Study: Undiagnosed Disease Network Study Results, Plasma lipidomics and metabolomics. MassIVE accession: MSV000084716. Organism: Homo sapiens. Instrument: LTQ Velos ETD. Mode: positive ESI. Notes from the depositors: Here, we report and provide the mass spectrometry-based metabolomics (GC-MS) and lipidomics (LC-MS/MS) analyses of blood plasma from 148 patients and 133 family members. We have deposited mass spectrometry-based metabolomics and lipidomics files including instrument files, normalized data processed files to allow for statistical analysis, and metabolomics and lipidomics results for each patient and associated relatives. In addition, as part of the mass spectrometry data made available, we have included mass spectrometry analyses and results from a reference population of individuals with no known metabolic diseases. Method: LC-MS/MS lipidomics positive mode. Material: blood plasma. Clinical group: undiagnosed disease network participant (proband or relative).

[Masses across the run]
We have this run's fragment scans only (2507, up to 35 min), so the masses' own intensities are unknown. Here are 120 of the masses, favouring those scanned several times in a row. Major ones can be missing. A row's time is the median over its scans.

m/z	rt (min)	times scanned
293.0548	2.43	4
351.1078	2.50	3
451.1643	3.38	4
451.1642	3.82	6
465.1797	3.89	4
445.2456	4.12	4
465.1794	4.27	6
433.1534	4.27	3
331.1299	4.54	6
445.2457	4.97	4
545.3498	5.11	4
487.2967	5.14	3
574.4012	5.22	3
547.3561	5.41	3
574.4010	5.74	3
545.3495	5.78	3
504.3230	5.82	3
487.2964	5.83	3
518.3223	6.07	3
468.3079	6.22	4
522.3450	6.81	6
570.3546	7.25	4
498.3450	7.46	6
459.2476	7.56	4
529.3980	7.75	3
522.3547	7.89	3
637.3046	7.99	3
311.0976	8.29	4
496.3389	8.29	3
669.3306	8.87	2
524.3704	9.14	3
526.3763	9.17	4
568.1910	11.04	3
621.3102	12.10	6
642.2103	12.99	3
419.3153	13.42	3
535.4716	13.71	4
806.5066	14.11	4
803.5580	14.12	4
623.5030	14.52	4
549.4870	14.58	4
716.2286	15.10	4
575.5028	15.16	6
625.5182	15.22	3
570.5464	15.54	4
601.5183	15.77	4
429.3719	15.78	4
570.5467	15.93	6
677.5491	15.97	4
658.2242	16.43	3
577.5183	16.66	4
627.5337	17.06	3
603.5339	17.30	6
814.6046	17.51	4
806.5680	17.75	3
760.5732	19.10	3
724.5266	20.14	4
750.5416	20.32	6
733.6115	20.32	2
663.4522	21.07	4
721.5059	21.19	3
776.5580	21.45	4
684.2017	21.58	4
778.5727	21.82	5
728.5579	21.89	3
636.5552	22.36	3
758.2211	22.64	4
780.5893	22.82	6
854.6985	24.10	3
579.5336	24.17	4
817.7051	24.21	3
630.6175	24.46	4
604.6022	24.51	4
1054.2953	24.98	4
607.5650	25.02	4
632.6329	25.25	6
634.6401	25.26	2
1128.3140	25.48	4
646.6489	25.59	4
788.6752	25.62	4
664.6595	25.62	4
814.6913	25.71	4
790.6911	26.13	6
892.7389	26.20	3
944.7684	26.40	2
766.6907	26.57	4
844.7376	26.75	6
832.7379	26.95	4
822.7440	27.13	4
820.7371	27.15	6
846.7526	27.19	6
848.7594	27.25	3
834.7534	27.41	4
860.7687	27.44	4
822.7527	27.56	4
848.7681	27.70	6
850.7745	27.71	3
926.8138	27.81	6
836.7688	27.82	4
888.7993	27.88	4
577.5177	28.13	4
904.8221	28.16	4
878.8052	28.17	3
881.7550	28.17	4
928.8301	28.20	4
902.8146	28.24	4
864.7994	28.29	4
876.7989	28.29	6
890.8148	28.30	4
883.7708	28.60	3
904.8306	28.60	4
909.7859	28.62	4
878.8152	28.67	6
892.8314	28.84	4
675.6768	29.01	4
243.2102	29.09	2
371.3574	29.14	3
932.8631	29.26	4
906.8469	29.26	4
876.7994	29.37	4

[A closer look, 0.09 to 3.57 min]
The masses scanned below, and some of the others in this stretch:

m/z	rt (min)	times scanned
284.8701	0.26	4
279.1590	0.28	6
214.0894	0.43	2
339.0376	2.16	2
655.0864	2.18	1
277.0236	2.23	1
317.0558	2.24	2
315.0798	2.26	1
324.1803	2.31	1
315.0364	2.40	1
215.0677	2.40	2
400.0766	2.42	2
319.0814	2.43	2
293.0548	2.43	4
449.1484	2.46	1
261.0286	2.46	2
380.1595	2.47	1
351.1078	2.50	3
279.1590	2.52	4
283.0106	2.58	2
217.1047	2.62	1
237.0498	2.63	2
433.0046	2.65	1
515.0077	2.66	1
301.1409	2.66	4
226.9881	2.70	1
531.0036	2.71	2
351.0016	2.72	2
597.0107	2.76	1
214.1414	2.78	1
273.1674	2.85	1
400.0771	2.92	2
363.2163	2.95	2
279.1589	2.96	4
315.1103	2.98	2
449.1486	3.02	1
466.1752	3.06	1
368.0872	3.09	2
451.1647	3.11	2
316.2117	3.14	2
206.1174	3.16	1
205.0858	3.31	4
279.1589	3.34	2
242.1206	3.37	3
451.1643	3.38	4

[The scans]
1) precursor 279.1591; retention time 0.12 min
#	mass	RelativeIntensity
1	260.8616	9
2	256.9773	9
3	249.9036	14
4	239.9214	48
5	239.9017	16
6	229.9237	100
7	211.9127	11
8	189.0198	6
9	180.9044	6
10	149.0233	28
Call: Best ion formula, uncertain: C16H23O4+. Some main peaks are unassigned, so the spectrum may be mixed.

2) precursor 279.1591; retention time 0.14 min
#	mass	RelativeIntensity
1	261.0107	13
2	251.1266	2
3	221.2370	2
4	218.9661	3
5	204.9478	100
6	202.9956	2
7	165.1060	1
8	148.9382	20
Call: Best ion formula, uncertain: C16H23O4+. A better scan would help confirm this. Some main peaks are unassigned, so the spectrum may be mixed.

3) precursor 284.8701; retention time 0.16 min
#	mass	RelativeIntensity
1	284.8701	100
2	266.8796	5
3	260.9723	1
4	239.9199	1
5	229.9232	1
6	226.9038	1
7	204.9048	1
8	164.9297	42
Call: Reads as inorganic or metal-containing ion. Confidence 0.80.

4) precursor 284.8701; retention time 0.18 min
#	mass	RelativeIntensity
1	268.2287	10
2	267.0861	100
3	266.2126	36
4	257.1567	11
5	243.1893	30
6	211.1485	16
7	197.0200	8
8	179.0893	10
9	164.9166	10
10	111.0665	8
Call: Reads as inorganic or metal-containing ion. A better scan would help confirm this. Confidence 0.78.

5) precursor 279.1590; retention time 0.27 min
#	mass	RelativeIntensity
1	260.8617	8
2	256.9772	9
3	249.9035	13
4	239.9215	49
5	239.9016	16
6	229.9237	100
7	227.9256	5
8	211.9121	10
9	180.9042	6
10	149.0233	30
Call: Best ion formula, uncertain: C16H23O4+. Some main peaks are unassigned, so the spectrum may be mixed.

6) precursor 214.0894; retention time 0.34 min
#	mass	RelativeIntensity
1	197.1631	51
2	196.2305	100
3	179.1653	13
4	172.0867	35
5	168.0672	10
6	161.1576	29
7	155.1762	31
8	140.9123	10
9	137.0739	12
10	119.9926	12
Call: Best ion formula, uncertain: C10H16NO2S+. A better scan would help confirm this. Some main peaks are unassigned, so the spectrum may be mixed.

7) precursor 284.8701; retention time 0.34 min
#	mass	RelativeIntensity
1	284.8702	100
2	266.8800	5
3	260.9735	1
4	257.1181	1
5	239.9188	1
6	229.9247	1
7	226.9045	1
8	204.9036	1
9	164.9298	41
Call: Reads as inorganic or metal-containing ion. Confidence 0.80.

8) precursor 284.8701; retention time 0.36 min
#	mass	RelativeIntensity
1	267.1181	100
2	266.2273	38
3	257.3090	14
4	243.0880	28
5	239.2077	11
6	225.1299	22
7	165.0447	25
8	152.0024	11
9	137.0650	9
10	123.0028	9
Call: Reads as inorganic or metal-containing ion. A better scan would help confirm this. Confidence 0.78.

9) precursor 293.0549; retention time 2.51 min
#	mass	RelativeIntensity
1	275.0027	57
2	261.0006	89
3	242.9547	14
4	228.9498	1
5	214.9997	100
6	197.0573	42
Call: Reads as inorganic or metal-containing ion. A better scan would help confirm this. Confidence 0.78.

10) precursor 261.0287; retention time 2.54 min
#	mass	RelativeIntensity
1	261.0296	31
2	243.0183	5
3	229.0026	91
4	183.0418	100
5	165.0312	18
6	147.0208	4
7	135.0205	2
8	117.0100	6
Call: Reads as metal adduct ion. Confidence 0.72.

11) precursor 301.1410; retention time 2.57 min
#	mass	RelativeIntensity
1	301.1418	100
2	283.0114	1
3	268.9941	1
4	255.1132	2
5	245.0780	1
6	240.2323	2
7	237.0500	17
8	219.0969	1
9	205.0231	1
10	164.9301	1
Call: Composition C16H22NaO4+; not identified further. This ion alone may not settle the call.

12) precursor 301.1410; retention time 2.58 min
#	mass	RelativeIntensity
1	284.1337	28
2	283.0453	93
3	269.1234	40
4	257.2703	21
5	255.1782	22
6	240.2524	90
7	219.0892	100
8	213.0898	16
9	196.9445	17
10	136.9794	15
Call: Best ion formula, uncertain: C16H22NaO4+. A better scan would help confirm this. Some main peaks are unassigned, so the spectrum may be mixed.

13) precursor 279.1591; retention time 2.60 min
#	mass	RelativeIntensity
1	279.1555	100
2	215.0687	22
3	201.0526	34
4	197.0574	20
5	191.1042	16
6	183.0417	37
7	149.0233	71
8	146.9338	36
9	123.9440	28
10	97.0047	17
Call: Best ion formula, uncertain: C16H23O4+.

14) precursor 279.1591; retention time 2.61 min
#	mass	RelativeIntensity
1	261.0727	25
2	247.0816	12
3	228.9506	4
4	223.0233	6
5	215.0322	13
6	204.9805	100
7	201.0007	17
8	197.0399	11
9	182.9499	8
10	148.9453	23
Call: Composition C16H23O4+; not identified further. A better scan would help confirm this. Some main peaks are unassigned, so the spectrum may be mixed.

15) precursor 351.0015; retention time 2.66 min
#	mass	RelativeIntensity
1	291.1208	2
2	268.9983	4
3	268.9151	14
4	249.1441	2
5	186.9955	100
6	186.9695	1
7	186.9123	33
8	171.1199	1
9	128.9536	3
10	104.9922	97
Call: Probably not a sample metabolite as such: salt cluster ion, C8H12O8Na5+. Confidence 0.97.

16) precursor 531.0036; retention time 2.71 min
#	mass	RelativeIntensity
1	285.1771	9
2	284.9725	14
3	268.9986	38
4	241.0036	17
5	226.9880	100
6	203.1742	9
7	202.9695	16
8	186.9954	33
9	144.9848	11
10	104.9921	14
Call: Reads as inorganic or metal-containing ion. A better scan would help confirm this. Confidence 0.56.

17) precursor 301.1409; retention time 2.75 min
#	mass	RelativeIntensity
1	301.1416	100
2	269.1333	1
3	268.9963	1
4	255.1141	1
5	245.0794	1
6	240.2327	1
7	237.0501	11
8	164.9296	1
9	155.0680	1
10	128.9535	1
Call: Best ion formula, uncertain: C16H22NaO4+. A better scan would help confirm this.

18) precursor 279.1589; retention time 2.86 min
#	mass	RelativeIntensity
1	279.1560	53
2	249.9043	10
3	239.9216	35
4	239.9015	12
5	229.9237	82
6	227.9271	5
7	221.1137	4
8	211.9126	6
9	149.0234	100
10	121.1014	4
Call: Tentatively Dibutyl phthalate, CCCCOC(=O)c1ccccc1C(=O)OCCCC or a related isomer (C16H22O4, [M+H]+).

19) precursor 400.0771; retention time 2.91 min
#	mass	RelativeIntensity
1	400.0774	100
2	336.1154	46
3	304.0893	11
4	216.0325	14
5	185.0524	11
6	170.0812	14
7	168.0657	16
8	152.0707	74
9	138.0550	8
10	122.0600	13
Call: Tentatively COc1ccnc(CS(=O)(=O)c2nc3ccc(OC(F)F)cc3[nH]2)c1OC or a related isomer (C16H15F2N3O5S, [M+H]+). Confidence 0.53. Likely class: Benzimidazoles.
Possible structures for C16H15F2N3O5S [M+H]+ (probability): COc1ccnc(CS(=O)(=O)c2nc3ccc(OC(F)F)cc3[nH]2)c1OC (47%); not listed (53%)
Annotated peaks: 400.0774 = C16H16F2N3O5S+ precursor; 336.1154 = C16H16F2N3O3+ (loss of O2S); 304.0893 = C15H12F2N3O2+ (loss of CH4O3S); 216.0325 = C8H10NO4S+ (loss of C8H6F2N2O); 185.0524 = C8H7F2N2O+; 152.0707 = C8H10NO2+; 138.0550 = C7H8NO2+; 122.0600 = C7H8NO+

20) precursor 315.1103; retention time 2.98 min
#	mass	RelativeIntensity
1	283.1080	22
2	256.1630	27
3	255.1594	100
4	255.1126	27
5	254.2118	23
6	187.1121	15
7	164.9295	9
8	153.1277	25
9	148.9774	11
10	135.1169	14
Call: Fragments with one fitting formula: 153.1277 C10H17O+, 135.1169 C10H15+.

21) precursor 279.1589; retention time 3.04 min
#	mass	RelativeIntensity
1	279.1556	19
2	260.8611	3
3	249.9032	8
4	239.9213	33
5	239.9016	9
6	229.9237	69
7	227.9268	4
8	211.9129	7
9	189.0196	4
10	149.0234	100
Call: Tentatively Dibutyl phthalate, CCCCOC(=O)c1ccccc1C(=O)OCCCC or a related isomer (C16H22O4, [M+H]+).

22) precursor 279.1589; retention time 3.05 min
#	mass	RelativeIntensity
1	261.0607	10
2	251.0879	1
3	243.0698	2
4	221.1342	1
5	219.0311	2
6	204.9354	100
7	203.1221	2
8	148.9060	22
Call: Composition C16H23O4+; not identified further. A better scan would help confirm this. Some main peaks are unassigned, so the spectrum may be mixed.

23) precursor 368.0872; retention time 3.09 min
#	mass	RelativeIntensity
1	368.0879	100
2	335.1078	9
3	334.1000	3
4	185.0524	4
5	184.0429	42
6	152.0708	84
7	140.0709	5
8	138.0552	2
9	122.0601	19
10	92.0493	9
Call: Pantoprazole sulfide, C16H15F2N3O3S, [M+H]+, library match (level 2). SMILES c1cnc(CSc2nc3cc(OC(F)F)ccc3[nH]2)c(OC)c1OC.
Annotated peaks: 368.0879 = C16H16F2N3O3S+ precursor; 335.1078 = C16H15F2N3O3+•; 334.1000 = C16H14F2N3O3+ (loss of H2S); 185.0524 = C8H7F2N2O+ (loss of C8H9NO2S); 122.0601 = C7H8NO+; 92.0493 = C6H6N+

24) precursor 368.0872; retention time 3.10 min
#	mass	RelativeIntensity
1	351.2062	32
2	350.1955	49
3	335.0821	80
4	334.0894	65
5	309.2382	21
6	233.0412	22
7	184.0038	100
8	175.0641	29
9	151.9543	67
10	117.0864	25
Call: Composition C16H16F2N3O3S+; not identified further. A better scan would help confirm this. Some main peaks are unassigned, so the spectrum may be mixed.

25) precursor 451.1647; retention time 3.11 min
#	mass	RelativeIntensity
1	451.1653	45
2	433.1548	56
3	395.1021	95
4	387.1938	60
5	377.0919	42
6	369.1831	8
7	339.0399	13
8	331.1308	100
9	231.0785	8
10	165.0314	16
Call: Mass differences fit H2O to 433.1548, C4H8 to 395.1021. Ranked ion formulas (unconfirmed): C19H33O8P2+, score 0.32.

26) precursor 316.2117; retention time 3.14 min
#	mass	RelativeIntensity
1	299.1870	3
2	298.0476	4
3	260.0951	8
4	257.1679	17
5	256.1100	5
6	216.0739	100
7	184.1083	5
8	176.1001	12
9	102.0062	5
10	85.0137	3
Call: Best ion formula, uncertain: C16H30NO5+. A better scan would help confirm this. Some main peaks are unassigned, so the spectrum may be mixed.

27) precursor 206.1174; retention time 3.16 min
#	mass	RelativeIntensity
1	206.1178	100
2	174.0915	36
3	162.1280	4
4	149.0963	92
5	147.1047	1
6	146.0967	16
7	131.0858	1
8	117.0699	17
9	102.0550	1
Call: Composition C12H16NO2+; not identified further. Confidence 0.99.
Annotated peaks: 206.1178 = C12H16NO2+ precursor; 174.0915 = C11H12NO+ (loss of CH4O); 149.0963 = C10H13O+ (loss of C2H3NO); 146.0967 = C10H12N+ (loss of C2H4O2); 117.0699 = C9H9+ (loss of C3H7NO2)

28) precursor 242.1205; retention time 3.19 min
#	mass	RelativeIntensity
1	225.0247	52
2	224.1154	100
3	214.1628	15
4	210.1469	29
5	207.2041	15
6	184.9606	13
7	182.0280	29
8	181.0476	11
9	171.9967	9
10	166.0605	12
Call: Best ion formula, uncertain: C12H20NO2S+. A better scan would help confirm this. Some main peaks are unassigned, so the spectrum may be mixed.

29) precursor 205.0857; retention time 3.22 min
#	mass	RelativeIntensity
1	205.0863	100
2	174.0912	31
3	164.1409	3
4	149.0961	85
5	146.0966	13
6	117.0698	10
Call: Best ion formula, uncertain: C12H13O3+. Confidence 0.86.
Possible structures for C12H12O3 [M+H]+ (probability): Cc1c2c(c(C=O)c3c1CCO3)OCC2 (22%); 8-oxatetracyclo[4.3.3.12,5.01,6]tridec-3-ene-7,9-dione, O=C1OC(=O)C23CCCC12C1C=CC3C1 (8%); Cc1c2c(c(C=O)c3c1OCC3)OCC2 (7%); 7-methoxy-3,4-dimethyl-2H-chromen-2-one, COc1ccc2c(C)c(C)c(=O)oc2c1 (6%); 8-methoxy-4,6-dimethylchromen-2-one, COc1cc(C)cc2c(C)cc(=O)oc12 (3%); not listed (54%)
Annotated peaks: 205.0863 = C12H13O3+ precursor; 149.0961 = C10H13O+ (loss of C2O2); 117.0698 = C9H9+ (loss of C3H4O3)

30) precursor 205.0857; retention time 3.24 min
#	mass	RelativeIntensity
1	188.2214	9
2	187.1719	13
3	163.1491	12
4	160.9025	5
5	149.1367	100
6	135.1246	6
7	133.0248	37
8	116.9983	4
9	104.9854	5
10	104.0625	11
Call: Best ion formula, uncertain: C12H13O3+. A better scan would help confirm this. Some main peaks are unassigned, so the spectrum may be mixed.

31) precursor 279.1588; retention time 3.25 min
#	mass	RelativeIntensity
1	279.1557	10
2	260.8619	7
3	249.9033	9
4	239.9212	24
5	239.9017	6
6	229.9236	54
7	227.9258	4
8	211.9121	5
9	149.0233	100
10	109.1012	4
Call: Tentatively Dibutyl phthalate, CCCCOC(=O)c1ccccc1C(=O)OCCCC or a related isomer (C16H22O4, [M+H]+). Confidence 0.62.
Annotated peaks: 279.1557 = C16H23O4+ precursor; 149.0233 = C8H5O3+ (loss of C8H18O)

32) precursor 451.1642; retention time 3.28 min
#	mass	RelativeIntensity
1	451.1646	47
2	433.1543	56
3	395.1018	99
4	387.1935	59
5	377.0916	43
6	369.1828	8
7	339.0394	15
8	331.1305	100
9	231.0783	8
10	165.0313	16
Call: Mass differences fit H2O to 433.1543, C4H8 to 395.1018. Ranked ion formulas (unconfirmed): C19H33O8P2+, score 0.69; C24H29NaO5P+, score 0.08. If right, neutral C19H32O8P2, [M+H]+. Under C19H33O8P2+: assigned product ions: 433.1543 C19H31O7P2+, 395.1018 C15H25O8P2+, 377.0916 C15H23O7P2+, 369.1828 C19H30O5P+, 339.0394 C11H17O8P2+, 231.0783 C10H16O4P+, 165.0313 C5H10O4P+.

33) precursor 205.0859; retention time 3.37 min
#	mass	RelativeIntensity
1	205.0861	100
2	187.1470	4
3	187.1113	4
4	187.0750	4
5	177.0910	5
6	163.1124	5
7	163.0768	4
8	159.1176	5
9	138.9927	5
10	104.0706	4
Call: Best ion formula, uncertain: C12H13O3+.

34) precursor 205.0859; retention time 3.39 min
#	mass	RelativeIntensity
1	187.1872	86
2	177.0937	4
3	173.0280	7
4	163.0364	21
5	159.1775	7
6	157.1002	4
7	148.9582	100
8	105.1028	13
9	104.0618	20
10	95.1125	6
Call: Best ion formula, uncertain: C12H13O3+. A better scan would help confirm this. Some main peaks are unassigned, so the spectrum may be mixed.

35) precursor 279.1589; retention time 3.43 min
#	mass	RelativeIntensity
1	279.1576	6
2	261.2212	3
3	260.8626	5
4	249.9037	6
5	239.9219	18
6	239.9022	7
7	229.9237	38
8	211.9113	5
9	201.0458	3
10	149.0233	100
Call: Tentatively Dibutyl phthalate, CCCCOC(=O)c1ccccc1C(=O)OCCCC or a related isomer (C16H22O4, [M+H]+). Confidence 0.61.
Annotated peaks: 279.1576 = C16H23O4+ precursor; 149.0233 = C8H5O3+ (loss of C8H18O)

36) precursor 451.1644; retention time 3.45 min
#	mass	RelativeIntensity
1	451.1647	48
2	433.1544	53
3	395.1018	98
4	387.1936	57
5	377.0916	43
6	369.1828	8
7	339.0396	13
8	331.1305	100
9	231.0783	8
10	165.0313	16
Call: Mass differences fit H2O to 433.1544, C4H8 to 395.1018. Ranked ion formulas (unconfirmed): C19H33O8P2+, score 0.54. If right, neutral C19H32O8P2, [M+H]+. Under C19H33O8P2+: peaks explained: 433.1544 C19H31O7P2+, 395.1018 C15H25O8P2+, 377.0916 C15H23O7P2+, 369.1828 C19H30O5P+, 339.0396 C11H17O8P2+, 231.0783 C10H16O4P+, 165.0313 C5H10O4P+.

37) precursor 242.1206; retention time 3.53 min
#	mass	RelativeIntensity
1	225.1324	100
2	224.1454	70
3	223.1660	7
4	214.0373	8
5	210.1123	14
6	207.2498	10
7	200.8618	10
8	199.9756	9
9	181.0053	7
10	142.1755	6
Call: Best ion formula, uncertain: C12H20NO2S+. A better scan would help confirm this. Some main peaks are unassigned, so the spectrum may be mixed.

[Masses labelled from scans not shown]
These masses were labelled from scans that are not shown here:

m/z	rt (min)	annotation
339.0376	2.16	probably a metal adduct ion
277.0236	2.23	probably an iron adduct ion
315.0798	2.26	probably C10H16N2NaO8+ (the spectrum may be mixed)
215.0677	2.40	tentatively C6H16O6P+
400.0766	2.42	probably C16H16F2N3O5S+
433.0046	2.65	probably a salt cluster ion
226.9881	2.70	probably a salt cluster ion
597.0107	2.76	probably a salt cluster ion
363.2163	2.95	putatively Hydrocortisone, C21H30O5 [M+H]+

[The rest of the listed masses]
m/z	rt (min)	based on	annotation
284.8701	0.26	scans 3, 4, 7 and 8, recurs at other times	probably an inorganic or metal-containing ion (perhaps background, or a peak's tail)
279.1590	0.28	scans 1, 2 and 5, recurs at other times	tentatively C16H23O4+ (the spectrum may be mixed) (perhaps background, or a peak's tail)
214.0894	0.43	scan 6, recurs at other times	tentatively C10H16NO2S+ (the spectrum may be mixed) (perhaps background, or a peak's tail)
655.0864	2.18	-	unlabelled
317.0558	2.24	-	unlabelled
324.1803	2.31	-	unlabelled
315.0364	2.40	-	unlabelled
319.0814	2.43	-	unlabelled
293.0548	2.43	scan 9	probably an inorganic or metal-containing ion
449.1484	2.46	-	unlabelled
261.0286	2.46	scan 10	probably a metal adduct ion
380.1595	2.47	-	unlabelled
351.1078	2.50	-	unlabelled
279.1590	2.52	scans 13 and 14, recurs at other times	tentatively C16H23O4+ (perhaps background, or a peak's tail)
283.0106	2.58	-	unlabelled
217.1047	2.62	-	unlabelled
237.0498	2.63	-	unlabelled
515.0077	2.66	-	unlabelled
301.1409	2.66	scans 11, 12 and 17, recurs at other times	probably C16H22NaO4+ (perhaps background, or a peak's tail)
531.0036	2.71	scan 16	probably an inorganic or metal-containing ion
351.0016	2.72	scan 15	probably a salt cluster ion
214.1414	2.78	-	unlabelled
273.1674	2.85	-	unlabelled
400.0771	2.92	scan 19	tentatively COc1ccnc(CS(=O)(=O)c2nc3ccc(OC(F)F)cc3[nH]2)c1OC or an isomer, C16H15F2N3O5S [M+H]+
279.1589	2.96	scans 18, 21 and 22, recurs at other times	tentatively Dibutyl phthalate or an isomer, C16H22O4 [M+H]+, usually a lab contaminant (perhaps background, or a peak's tail)
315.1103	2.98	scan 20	unlabelled
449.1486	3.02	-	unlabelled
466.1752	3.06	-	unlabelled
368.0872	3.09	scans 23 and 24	putatively Pantoprazole sulfide, C16H15F2N3O3S [M+H]+
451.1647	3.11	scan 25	unlabelled
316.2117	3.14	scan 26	tentatively C16H30NO5+ (the spectrum may be mixed)
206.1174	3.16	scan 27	C12H16NO2+
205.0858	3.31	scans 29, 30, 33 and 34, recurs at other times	tentatively C12H13O3+ (perhaps background, or a peak's tail)
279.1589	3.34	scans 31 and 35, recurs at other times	tentatively Dibutyl phthalate or an isomer, C16H22O4 [M+H]+, usually a lab contaminant (perhaps background, or a peak's tail)
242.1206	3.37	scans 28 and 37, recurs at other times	tentatively C12H20NO2S+ (the spectrum may be mixed) (perhaps background, or a peak's tail)
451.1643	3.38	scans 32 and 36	unlabelled